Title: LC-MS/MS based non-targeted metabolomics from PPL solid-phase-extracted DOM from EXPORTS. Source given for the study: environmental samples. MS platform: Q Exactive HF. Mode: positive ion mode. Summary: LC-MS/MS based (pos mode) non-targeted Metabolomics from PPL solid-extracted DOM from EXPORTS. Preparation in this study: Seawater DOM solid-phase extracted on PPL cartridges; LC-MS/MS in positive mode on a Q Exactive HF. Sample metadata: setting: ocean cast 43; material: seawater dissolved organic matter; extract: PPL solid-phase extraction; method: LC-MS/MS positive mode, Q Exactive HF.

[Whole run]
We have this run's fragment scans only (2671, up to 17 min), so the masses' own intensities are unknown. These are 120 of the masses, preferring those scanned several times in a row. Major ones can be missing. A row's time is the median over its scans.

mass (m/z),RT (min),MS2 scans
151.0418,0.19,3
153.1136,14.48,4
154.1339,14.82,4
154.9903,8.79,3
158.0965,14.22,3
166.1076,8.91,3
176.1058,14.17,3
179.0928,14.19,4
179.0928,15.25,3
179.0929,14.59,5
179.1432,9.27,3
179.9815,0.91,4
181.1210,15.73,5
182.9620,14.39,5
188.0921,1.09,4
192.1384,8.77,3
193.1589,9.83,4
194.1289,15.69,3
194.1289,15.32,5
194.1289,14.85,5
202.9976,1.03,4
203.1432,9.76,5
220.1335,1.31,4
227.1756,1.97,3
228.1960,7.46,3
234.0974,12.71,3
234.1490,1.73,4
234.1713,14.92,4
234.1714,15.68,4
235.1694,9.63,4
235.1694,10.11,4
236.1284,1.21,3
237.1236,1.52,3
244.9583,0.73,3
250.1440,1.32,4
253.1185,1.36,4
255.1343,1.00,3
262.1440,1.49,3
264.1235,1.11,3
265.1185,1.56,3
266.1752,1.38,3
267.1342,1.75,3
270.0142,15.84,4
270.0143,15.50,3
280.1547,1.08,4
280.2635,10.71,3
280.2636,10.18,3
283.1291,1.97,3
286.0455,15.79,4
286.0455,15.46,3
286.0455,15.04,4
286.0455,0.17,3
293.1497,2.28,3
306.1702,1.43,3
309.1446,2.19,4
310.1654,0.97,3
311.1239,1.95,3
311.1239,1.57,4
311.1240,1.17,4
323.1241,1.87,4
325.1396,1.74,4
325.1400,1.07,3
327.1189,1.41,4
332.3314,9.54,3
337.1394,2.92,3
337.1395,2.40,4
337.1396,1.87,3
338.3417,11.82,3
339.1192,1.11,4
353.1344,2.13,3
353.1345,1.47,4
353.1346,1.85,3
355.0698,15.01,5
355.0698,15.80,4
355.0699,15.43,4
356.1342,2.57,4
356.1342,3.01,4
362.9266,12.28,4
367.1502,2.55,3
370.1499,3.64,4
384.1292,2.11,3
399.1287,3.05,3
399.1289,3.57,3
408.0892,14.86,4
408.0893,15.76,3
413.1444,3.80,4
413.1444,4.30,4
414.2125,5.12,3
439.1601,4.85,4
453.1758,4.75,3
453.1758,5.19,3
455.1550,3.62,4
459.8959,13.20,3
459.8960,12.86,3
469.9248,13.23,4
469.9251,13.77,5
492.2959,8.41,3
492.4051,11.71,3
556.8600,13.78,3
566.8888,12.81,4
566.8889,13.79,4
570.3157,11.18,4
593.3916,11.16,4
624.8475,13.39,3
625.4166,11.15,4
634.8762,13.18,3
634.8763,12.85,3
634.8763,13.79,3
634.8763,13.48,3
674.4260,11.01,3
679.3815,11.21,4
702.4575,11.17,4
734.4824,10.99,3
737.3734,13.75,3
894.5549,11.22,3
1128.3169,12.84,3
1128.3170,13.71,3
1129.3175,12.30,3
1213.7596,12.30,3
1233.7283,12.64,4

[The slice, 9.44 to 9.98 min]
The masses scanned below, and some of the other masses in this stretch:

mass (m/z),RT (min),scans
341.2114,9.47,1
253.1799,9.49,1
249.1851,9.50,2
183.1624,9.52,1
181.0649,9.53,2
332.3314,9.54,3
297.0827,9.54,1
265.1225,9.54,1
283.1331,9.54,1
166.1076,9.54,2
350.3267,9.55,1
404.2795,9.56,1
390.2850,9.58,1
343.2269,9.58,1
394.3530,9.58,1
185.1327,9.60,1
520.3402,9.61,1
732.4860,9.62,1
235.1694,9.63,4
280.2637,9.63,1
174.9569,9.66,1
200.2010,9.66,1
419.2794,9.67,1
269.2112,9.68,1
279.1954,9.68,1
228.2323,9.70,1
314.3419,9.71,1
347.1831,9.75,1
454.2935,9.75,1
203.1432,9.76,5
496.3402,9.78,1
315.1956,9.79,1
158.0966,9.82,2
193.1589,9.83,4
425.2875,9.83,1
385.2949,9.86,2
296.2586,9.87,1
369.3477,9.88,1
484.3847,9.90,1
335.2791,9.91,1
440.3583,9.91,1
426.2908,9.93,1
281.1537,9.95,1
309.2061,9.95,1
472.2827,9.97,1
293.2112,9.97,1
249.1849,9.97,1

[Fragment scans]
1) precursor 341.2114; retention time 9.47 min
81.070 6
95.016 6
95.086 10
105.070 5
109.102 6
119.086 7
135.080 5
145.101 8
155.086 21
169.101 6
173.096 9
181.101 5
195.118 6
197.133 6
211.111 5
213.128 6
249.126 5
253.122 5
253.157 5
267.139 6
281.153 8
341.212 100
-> The ion is C22H29O3+. (p = 0.96).
Peak assignments: 81.070 C6H9+ | 95.086 C7H11+ | 105.070 C8H9+ | 109.102 C8H13+ | 119.086 C9H11+ | 155.086 C12H11+ (loss of C10H18O3) | 169.101 C13H13+ (loss of C9H16O3) | 173.096 C12H13O+ (loss of C10H16O2) | 181.101 C14H13+ (loss of C8H16O3) | 195.118 C15H15+ (loss of C7H14O3) | 197.133 C15H17+ (loss of C7H12O3) | 213.128 C15H17O+ (loss of C7H12O2) | 267.139 C18H19O2+ (loss of C4H10O) | 341.212 precursor

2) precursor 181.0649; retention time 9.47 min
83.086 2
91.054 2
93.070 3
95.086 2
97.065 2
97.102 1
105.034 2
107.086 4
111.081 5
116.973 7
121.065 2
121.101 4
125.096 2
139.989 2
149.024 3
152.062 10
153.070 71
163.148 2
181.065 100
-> The ion is C13H9O+. (p = 0.96).
Candidates, with the chance of each: Fluorenone, O=C1c2ccccc2-c2ccccc21 as [M+H]+ 27% | 2-phenylbenzoic acid, O=C(O)c1ccccc1-c1ccccc1 as [M+H-H2O]+ 4% | something else 69%
Peak assignments: 152.062 C12H8+• | 153.070 C12H9+ (loss of CO) | 181.065 precursor

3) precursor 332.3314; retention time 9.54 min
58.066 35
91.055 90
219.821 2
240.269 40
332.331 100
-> Benzyl-dimethyl-tetradecylammonium, CCCCCCCCCCCCCC[N+](C)(C)Cc1ccccc1 or a close isomer (C23H42N, [M]+). (p = 0.97).
Peak assignments: 58.066 C3H8N+ | 91.055 C7H7+ | 240.269 C16H34N+ (loss of C7H8) | 332.331 precursor

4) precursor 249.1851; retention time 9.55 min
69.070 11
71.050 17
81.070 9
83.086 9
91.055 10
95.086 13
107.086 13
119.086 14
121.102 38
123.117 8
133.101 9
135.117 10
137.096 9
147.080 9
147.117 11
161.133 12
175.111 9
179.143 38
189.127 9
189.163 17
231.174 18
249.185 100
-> The ion is C16H25O2+. (p = 0.99).
Peak assignments: 69.070 C5H9+ (loss of C11H16O2) | 71.050 C4H7O+ (loss of C12H18O) | 81.070 C6H9+ (loss of C10H16O2) | 83.086 C6H11+ (loss of C10H14O2) | 91.055 C7H7+ (loss of C9H18O2) | 95.086 C7H11+ (loss of C9H14O2) | 107.086 C8H11+ (loss of C8H14O2) | 119.086 C9H11+ (loss of C7H14O2) | 121.102 C9H13+ (loss of C7H12O2) | 123.117 C9H15+ (loss of C7H10O2) | 133.101 C10H13+ (loss of C6H12O2) | 135.117 C10H15+ (loss of C6H10O2) | 137.096 C9H13O+ (loss of C7H12O) | 147.080 C10H11O+ (loss of C6H14O) | 147.117 C11H15+ (loss of C5H10O2) | 161.133 C12H17+ (loss of C4H8O2) | 179.143 C12H19O+ (loss of C4H6O) | 189.127 C13H17O+ (loss of C3H8O) | 231.174 C16H23O+ (loss of H2O) | 249.185 precursor

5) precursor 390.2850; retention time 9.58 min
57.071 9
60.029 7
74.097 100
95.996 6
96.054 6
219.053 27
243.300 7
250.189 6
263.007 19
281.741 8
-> Tentative composition C20H40NO6+. (p = 0.65).
Peak assignments: 57.071 C4H9+ | 74.097 C4H12N+

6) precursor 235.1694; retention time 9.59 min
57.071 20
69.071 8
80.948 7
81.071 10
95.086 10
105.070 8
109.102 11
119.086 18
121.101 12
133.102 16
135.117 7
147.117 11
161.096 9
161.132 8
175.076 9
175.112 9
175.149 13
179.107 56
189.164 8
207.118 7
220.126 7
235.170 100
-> The ion is C15H23O2+. (p = 1.00).
Candidates for C15H22O2 [M+H]+, with the chance of each: 3,7,11-trimethyldodeca-2,4,6,10-tetraenoic acid, CC(C)=CCCC(C)=CC=CC(C)=CC(=O)O 6% | 3,5-Ditert-butyl-4-hydroxybenzaldehyde, CC(C)(C)c1cc(C=O)cc(C(C)(C)C)c1O 4% | something else 90%
Peak assignments: 57.071 C4H9+ (loss of C11H14O2) | 69.071 C5H9+ (loss of C10H14O2) | 81.071 C6H9+ (loss of C9H14O2) | 95.086 C7H11+ (loss of C8H12O2) | 105.070 C8H9+ (loss of C7H14O2) | 109.102 C8H13+ (loss of C7H10O2) | 119.086 C9H11+ (loss of C6H12O2) | 121.101 C9H13+ (loss of C6H10O2) | 133.102 C10H13+ (loss of C5H10O2) | 135.117 C10H15+ (loss of C5H8O2) | 147.117 C11H15+ (loss of C4H8O2) | 161.096 C11H13O+ (loss of C4H10O) | 161.132 C12H17+ (loss of C3H6O2) | 175.112 C12H15O+ (loss of C3H8O) | 175.149 C13H19+ (loss of C2H4O2) | 179.107 C11H15O2+ (loss of C4H8) | 189.164 C14H21+ (loss of CH2O2) | 235.170 precursor

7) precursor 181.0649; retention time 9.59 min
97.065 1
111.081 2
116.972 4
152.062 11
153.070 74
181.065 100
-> The ion is C13H9O+. (p = 1.00).
Peak assignments: 152.062 C12H8+• | 153.070 C12H9+ (loss of CO)

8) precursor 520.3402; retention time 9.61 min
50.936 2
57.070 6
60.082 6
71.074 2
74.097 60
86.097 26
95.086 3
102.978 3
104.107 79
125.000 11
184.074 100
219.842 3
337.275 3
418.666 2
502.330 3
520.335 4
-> [M+H]+ of LPC 18:2, C26H50NO7P (rule-based lipid annotation).
Peak assignments: 57.070 C4H9+ | 60.082 C3H10N+ | 74.097 C4H12N+ | 86.097 C5H12N+ | 104.107 C5H14NO+ | 125.000 C2H6O4P+ | 184.074 C5H15NO4P+

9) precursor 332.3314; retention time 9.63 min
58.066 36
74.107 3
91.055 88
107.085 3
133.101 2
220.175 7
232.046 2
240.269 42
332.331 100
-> Benzyl-dimethyl-tetradecylammonium, CCCCCCCCCCCCCC[N+](C)(C)Cc1ccccc1 or a close isomer (C23H42N, [M]+). (p = 0.96).
Peak assignments: 58.066 C3H8N+ | 91.055 C7H7+ | 240.269 C16H34N+ (loss of C7H8) | 332.331 precursor

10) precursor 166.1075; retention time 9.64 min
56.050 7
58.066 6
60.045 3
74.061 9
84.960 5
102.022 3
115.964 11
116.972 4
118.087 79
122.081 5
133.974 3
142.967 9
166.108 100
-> The ion is C6H16NO4+. (p = 0.93).
Candidates for C6H15NO4 [M+H]+, with the chance of each: 2-hydroxy-N,N-bis(2-hydroxyethyl)ethanamine oxide, [O-][N+](CCO)(CCO)CCO 48% | something else 52%
Peak assignments: 56.050 C3H6N+ | 58.066 C3H8N+ (loss of C3H8O4) | 74.061 C3H8NO+ (loss of C3H8O3) | 118.087 C5H12NO2+ (loss of CH4O2) | 122.081 C4H12NO3+ (loss of C2H4O) | 166.108 precursor

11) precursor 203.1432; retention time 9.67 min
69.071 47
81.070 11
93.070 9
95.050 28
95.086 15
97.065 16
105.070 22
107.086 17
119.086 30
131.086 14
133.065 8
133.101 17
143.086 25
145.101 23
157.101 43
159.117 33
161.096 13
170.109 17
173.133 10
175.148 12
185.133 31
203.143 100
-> The ion is C14H19O+. (p = 1.00).
Peak assignments: 69.071 C5H9+ (loss of C9H10O) | 81.070 C6H9+ (loss of C8H10O) | 93.070 C7H9+ (loss of C7H10O) | 95.050 C6H7O+ (loss of C8H12) | 95.086 C7H11+ (loss of C7H8O) | 97.065 C6H9O+ (loss of C8H10) | 105.070 C8H9+ (loss of C6H10O) | 107.086 C8H11+ (loss of C6H8O) | 119.086 C9H11+ (loss of C5H8O) | 131.086 C10H11+ (loss of C4H8O) | 133.065 C9H9O+ (loss of C5H10) | 133.101 C10H13+ (loss of C4H6O) | 143.086 C11H11+ (loss of C3H8O) | 145.101 C11H13+ (loss of C3H6O) | 157.101 C12H13+ (loss of C2H6O) | 159.117 C12H15+ (loss of C2H4O) | 161.096 C11H13O+ (loss of C3H6) | 170.109 C13H14+• | 173.133 C13H17+ (loss of CH2O) | 175.148 C13H19+ (loss of CO) | 185.133 C14H17+ (loss of H2O) | 203.143 precursor

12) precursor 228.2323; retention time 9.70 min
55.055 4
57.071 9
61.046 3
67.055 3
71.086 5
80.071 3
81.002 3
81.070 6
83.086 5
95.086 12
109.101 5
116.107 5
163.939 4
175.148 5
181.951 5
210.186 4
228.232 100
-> C14H30NO+; most likely C14H29NO as [M+H]+. No structure assigned. (p = 0.74).
Peak assignments: 55.055 C4H7+ (loss of C10H23NO) | 57.071 C4H9+ (loss of C10H21NO) | 67.055 C5H7+ | 71.086 C5H11+ (loss of C9H19NO) | 81.070 C6H9+ | 83.086 C6H11+ (loss of C8H19NO) | 95.086 C7H11+ | 109.101 C8H13+ | 116.107 C6H14NO+ (loss of C8H16) | 228.232 precursor

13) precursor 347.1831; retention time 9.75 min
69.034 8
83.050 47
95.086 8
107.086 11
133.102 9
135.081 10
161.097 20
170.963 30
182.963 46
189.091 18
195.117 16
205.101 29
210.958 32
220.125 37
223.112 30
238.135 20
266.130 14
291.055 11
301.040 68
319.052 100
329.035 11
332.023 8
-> Tentative composition C18H28NaO5+. This ion alone may not settle the call. Much of the strong signal is not assigned to this ion.

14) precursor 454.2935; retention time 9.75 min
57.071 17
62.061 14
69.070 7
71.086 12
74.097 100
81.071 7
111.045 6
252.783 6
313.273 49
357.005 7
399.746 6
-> lysophosphatidylethanolamine; LPE 16:0; C21H44NO7P; [M+H]+.
Peak assignments: 57.071 C4H9+ | 62.061 C2H8NO+ | 69.070 C5H9+ | 71.086 C5H11+ | 74.097 C4H12N+ | 81.071 C6H9+ | 111.045 C6H7O2+

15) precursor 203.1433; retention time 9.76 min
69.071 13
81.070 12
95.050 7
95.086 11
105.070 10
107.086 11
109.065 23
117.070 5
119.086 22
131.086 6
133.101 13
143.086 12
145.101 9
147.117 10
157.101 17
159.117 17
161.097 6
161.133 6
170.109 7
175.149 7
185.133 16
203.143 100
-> The ion is C14H19O+. (p = 1.00).
Peak assignments: 69.071 C5H9+ (loss of C9H10O) | 81.070 C6H9+ (loss of C8H10O) | 95.050 C6H7O+ (loss of C8H12) | 95.086 C7H11+ (loss of C7H8O) | 105.070 C8H9+ (loss of C6H10O) | 107.086 C8H11+ (loss of C6H8O) | 109.065 C7H9O+ (loss of C7H10) | 117.070 C9H9+ (loss of C5H10O) | 119.086 C9H11+ (loss of C5H8O) | 131.086 C10H11+ (loss of C4H8O) | 133.101 C10H13+ (loss of C4H6O) | 143.086 C11H11+ (loss of C3H8O) | 145.101 C11H13+ (loss of C3H6O) | 147.117 C11H15+ (loss of C3H4O) | 157.101 C12H13+ (loss of C2H6O) | 159.117 C12H15+ (loss of C2H4O) | 161.097 C11H13O+ (loss of C3H6) | 161.133 C12H17+ (loss of C2H2O) | 170.109 C13H14+• | 175.149 C13H19+ (loss of CO) | 185.133 C14H17+ (loss of H2O) | 203.143 precursor

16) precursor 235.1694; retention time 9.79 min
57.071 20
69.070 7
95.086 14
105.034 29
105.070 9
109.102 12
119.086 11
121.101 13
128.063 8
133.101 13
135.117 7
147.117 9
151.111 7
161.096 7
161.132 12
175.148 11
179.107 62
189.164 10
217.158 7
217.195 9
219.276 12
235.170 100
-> C15H23O2+; most likely C15H22O2 as [M+H]+. No structure assigned. (p = 0.91).
Peak assignments: 57.071 C4H9+ (loss of C11H14O2) | 69.070 C5H9+ (loss of C10H14O2) | 95.086 C7H11+ (loss of C8H12O2) | 105.034 C7H5O+ (loss of C8H18O) | 105.070 C8H9+ (loss of C7H14O2) | 109.102 C8H13+ (loss of C7H10O2) | 119.086 C9H11+ (loss of C6H12O2) | 121.101 C9H13+ (loss of C6H10O2) | 128.063 C10H8+• | 133.101 C10H13+ (loss of C5H10O2) | 135.117 C10H15+ (loss of C5H8O2) | 147.117 C11H15+ (loss of C4H8O2) | 151.111 C10H15O+ (loss of C5H8O) | 161.096 C11H13O+ (loss of C4H10O) | 161.132 C12H17+ (loss of C3H6O2) | 175.148 C13H19+ (loss of C2H4O2) | 179.107 C11H15O2+ (loss of C4H8) | 189.164 C14H21+ (loss of CH2O2) | 235.170 precursor

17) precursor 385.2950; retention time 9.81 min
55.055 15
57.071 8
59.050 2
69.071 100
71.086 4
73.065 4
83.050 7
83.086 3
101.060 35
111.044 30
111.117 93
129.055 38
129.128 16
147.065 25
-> Tentative composition C22H41O5+. (p = 0.58).
Peak assignments: 55.055 C4H7+ | 57.071 C4H9+ | 69.071 C5H9+ | 73.065 C4H9O+ | 83.050 C5H7O+ | 101.060 C5H9O2+ | 111.044 C6H7O2+ | 111.117 C8H15+ | 129.055 C6H9O3+ | 129.128 C8H17O+ | 147.065 C6H11O4+

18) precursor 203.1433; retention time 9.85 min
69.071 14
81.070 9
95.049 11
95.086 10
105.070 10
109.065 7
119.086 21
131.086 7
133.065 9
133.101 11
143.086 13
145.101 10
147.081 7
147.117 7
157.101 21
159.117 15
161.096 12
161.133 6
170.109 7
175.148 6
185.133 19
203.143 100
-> The ion is C14H19O+. (p = 1.00).
Peak assignments: 69.071 C5H9+ (loss of C9H10O) | 81.070 C6H9+ (loss of C8H10O) | 95.049 C6H7O+ (loss of C8H12) | 95.086 C7H11+ (loss of C7H8O) | 105.070 C8H9+ (loss of C6H10O) | 109.065 C7H9O+ (loss of C7H10) | 119.086 C9H11+ (loss of C5H8O) | 131.086 C10H11+ (loss of C4H8O) | 133.065 C9H9O+ (loss of C5H10) | 133.101 C10H13+ (loss of C4H6O) | 143.086 C11H11+ (loss of C3H8O) | 145.101 C11H13+ (loss of C3H6O) | 147.081 C10H11O+ (loss of C4H8) | 147.117 C11H15+ (loss of C3H4O) | 157.101 C12H13+ (loss of C2H6O) | 159.117 C12H15+ (loss of C2H4O) | 161.096 C11H13O+ (loss of C3H6) | 161.133 C12H17+ (loss of C2H2O) | 170.109 C13H14+• | 175.148 C13H19+ (loss of CO) | 185.133 C14H17+ (loss of H2O) | 203.143 precursor

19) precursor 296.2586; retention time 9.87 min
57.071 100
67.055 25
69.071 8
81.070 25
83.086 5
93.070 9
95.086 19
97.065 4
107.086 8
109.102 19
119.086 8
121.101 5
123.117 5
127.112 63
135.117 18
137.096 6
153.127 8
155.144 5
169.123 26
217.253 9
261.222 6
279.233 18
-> The ion is C18H34NO2+. (p = 0.99).
Peak assignments: 57.071 C4H9+ | 67.055 C5H7+ | 69.071 C5H9+ | 81.070 C6H9+ | 83.086 C6H11+ | 93.070 C7H9+ | 95.086 C7H11+ | 97.065 C6H9O+ (loss of C12H25NO) | 107.086 C8H11+ (loss of C10H23NO2) | 109.102 C8H13+ (loss of C10H21NO2) | 119.086 C9H11+ | 121.101 C9H13+ (loss of C9H21NO2) | 123.117 C9H15+ (loss of C9H19NO2) | 127.112 C8H15O+ (loss of C10H19NO) | 135.117 C10H15+ (loss of C8H19NO2) | 137.096 C9H13O+ (loss of C9H21NO) | 153.127 C10H17O+ (loss of C8H17NO) | 155.144 C10H19O+ (loss of C8H15NO) | 169.123 C10H17O2+ (loss of C8H17N) | 261.222 C18H29O+ (loss of H2O + NH3) | 279.233 C18H31O2+ (loss of NH3)

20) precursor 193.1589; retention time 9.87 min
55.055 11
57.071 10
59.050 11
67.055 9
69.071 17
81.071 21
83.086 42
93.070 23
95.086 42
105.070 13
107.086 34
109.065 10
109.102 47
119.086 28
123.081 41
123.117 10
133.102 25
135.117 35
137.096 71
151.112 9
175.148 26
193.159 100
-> C13H21O+; most likely C13H20O as [M+H]+. No structure assigned. (p = 0.80).
Candidates for C13H20O [M+H]+, with the chance of each: beta-ionone, CC(=O)C=CC1=C(C)CCCC1(C)C 29% | 2-methyl-3-(2,6,6-trimethylcyclohex-2-en-1-yl)prop-2-enal, CC(C=O)=CC1C(C)=CCCC1(C)C 4% | 3a,6-dimethyl-6a-propan-2-yl-3,4-dihydro-1H-pentalen-2-one, CC1=CCC2(C)CC(=O)CC12C(C)C 4% | CC(C)=C1CCC2(C)CC(=O)CC12C 3% | something else 60%
Peak assignments: 55.055 C4H7+ (loss of C9H14O) | 57.071 C4H9+ (loss of C9H12O) | 59.050 C3H7O+ (loss of C10H14) | 67.055 C5H7+ (loss of C8H14O) | 69.071 C5H9+ (loss of C8H12O) | 81.071 C6H9+ (loss of C7H12O) | 83.086 C6H11+ (loss of C7H10O) | 93.070 C7H9+ (loss of C6H12O) | 95.086 C7H11+ (loss of C6H10O) | 105.070 C8H9+ (loss of C5H12O) | 107.086 C8H11+ (loss of C5H10O) | 109.065 C7H9O+ (loss of C6H12) | 109.102 C8H13+ (loss of C5H8O) | 119.086 C9H11+ (loss of C4H10O) | 123.081 C8H11O+ (loss of C5H10) | 123.117 C9H15+ (loss of C4H6O) | 133.102 C10H13+ (loss of C3H8O) | 135.117 C10H15+ (loss of C3H6O) | 137.096 C9H13O+ (loss of C4H8) | 151.112 C10H15O+ (loss of C3H6) | 175.148 C13H19+ (loss of H2O) | 193.159 precursor

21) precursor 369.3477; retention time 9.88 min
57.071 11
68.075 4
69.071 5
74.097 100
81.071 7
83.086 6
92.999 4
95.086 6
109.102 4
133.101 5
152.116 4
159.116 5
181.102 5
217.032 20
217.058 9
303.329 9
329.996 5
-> The ion is C22H45N2O2+. (p = 0.96).
Peak assignments: 57.071 C4H9+ | 69.071 C5H9+ | 74.097 C4H12N+ | 81.071 C6H9+ | 83.086 C6H11+ | 95.086 C7H11+ | 109.102 C8H13+ | 133.101 C10H13+ | 159.116 C12H15+

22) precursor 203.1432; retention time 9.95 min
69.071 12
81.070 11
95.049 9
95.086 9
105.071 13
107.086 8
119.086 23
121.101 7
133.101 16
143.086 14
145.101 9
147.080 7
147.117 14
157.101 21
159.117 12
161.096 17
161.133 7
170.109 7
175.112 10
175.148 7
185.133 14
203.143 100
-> The ion is C14H19O+. (p = 1.00).
Peak assignments: 69.071 C5H9+ (loss of C9H10O) | 81.070 C6H9+ (loss of C8H10O) | 95.049 C6H7O+ (loss of C8H12) | 95.086 C7H11+ (loss of C7H8O) | 105.071 C8H9+ (loss of C6H10O) | 107.086 C8H11+ (loss of C6H8O) | 119.086 C9H11+ (loss of C5H8O) | 121.101 C9H13+ (loss of C5H6O) | 133.101 C10H13+ (loss of C4H6O) | 143.086 C11H11+ (loss of C3H8O) | 145.101 C11H13+ (loss of C3H6O) | 147.080 C10H11O+ (loss of C4H8) | 147.117 C11H15+ (loss of C3H4O) | 157.101 C12H13+ (loss of C2H6O) | 159.117 C12H15+ (loss of C2H4O) | 161.096 C11H13O+ (loss of C3H6) | 161.133 C12H17+ (loss of C2H2O) | 170.109 C13H14+• | 175.112 C12H15O+ (loss of C2H4) | 175.148 C13H19+ (loss of CO) | 185.133 C14H17+ (loss of H2O) | 203.143 precursor

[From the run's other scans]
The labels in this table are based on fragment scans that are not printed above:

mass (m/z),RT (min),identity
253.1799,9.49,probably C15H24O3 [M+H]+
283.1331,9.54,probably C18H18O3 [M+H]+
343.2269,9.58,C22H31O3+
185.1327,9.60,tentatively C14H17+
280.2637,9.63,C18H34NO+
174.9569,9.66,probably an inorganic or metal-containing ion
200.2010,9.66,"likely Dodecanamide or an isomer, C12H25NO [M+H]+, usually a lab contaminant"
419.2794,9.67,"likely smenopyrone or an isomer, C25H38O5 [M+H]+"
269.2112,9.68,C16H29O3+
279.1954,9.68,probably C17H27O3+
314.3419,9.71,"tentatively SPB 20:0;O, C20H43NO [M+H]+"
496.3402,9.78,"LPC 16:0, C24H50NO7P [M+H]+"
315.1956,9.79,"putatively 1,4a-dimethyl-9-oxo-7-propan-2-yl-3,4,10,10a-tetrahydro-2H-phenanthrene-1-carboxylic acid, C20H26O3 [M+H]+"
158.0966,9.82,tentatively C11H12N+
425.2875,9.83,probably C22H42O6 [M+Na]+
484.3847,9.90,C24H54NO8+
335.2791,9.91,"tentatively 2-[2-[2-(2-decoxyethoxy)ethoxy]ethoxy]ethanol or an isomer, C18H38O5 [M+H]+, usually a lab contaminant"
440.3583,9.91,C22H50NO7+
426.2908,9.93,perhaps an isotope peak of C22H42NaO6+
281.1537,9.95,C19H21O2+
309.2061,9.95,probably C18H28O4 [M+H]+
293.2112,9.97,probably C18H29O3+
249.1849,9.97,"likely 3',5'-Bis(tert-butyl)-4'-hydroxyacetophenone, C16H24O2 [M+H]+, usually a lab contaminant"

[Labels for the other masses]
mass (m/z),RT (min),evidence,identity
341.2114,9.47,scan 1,C22H29O3+
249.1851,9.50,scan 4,C16H25O2+
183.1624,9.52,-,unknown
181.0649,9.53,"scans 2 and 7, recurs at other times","C13H9O+ (perhaps background, or a peak's tail)"
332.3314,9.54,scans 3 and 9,"Benzyl-dimethyl-tetradecylammonium or an isomer, C23H42N [M]+, usually a lab contaminant"
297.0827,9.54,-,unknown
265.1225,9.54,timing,probably [M+H-H2O]+ of the molecule that gives 283.1331 (C18H18O3)
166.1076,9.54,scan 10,C6H16NO4+
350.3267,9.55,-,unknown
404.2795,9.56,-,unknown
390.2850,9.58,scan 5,tentatively C20H40NO6+
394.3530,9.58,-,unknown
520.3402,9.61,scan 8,"LPC 18:2, C26H50NO7P [M+H]+"
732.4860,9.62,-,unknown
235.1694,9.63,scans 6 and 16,probably C15H22O2 [M+H]+
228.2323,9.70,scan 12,probably C14H29NO [M+H]+
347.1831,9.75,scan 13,tentatively C18H28NaO5+ (the spectrum may be mixed)
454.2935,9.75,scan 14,"LPE 16:0, C21H44NO7P [M+H]+"
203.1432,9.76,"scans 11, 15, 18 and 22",C14H19O+
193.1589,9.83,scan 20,probably C13H20O [M+H]+
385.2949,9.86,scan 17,tentatively C22H41O5+
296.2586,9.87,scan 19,C18H34NO2+
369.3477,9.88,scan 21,C22H45N2O2+
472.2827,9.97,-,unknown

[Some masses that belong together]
- At 9.54 min, 2 masses probably come from one molecule, C18H18O3: 283.1331 [M+H]+ and 265.1225 [M+H-H2O]+.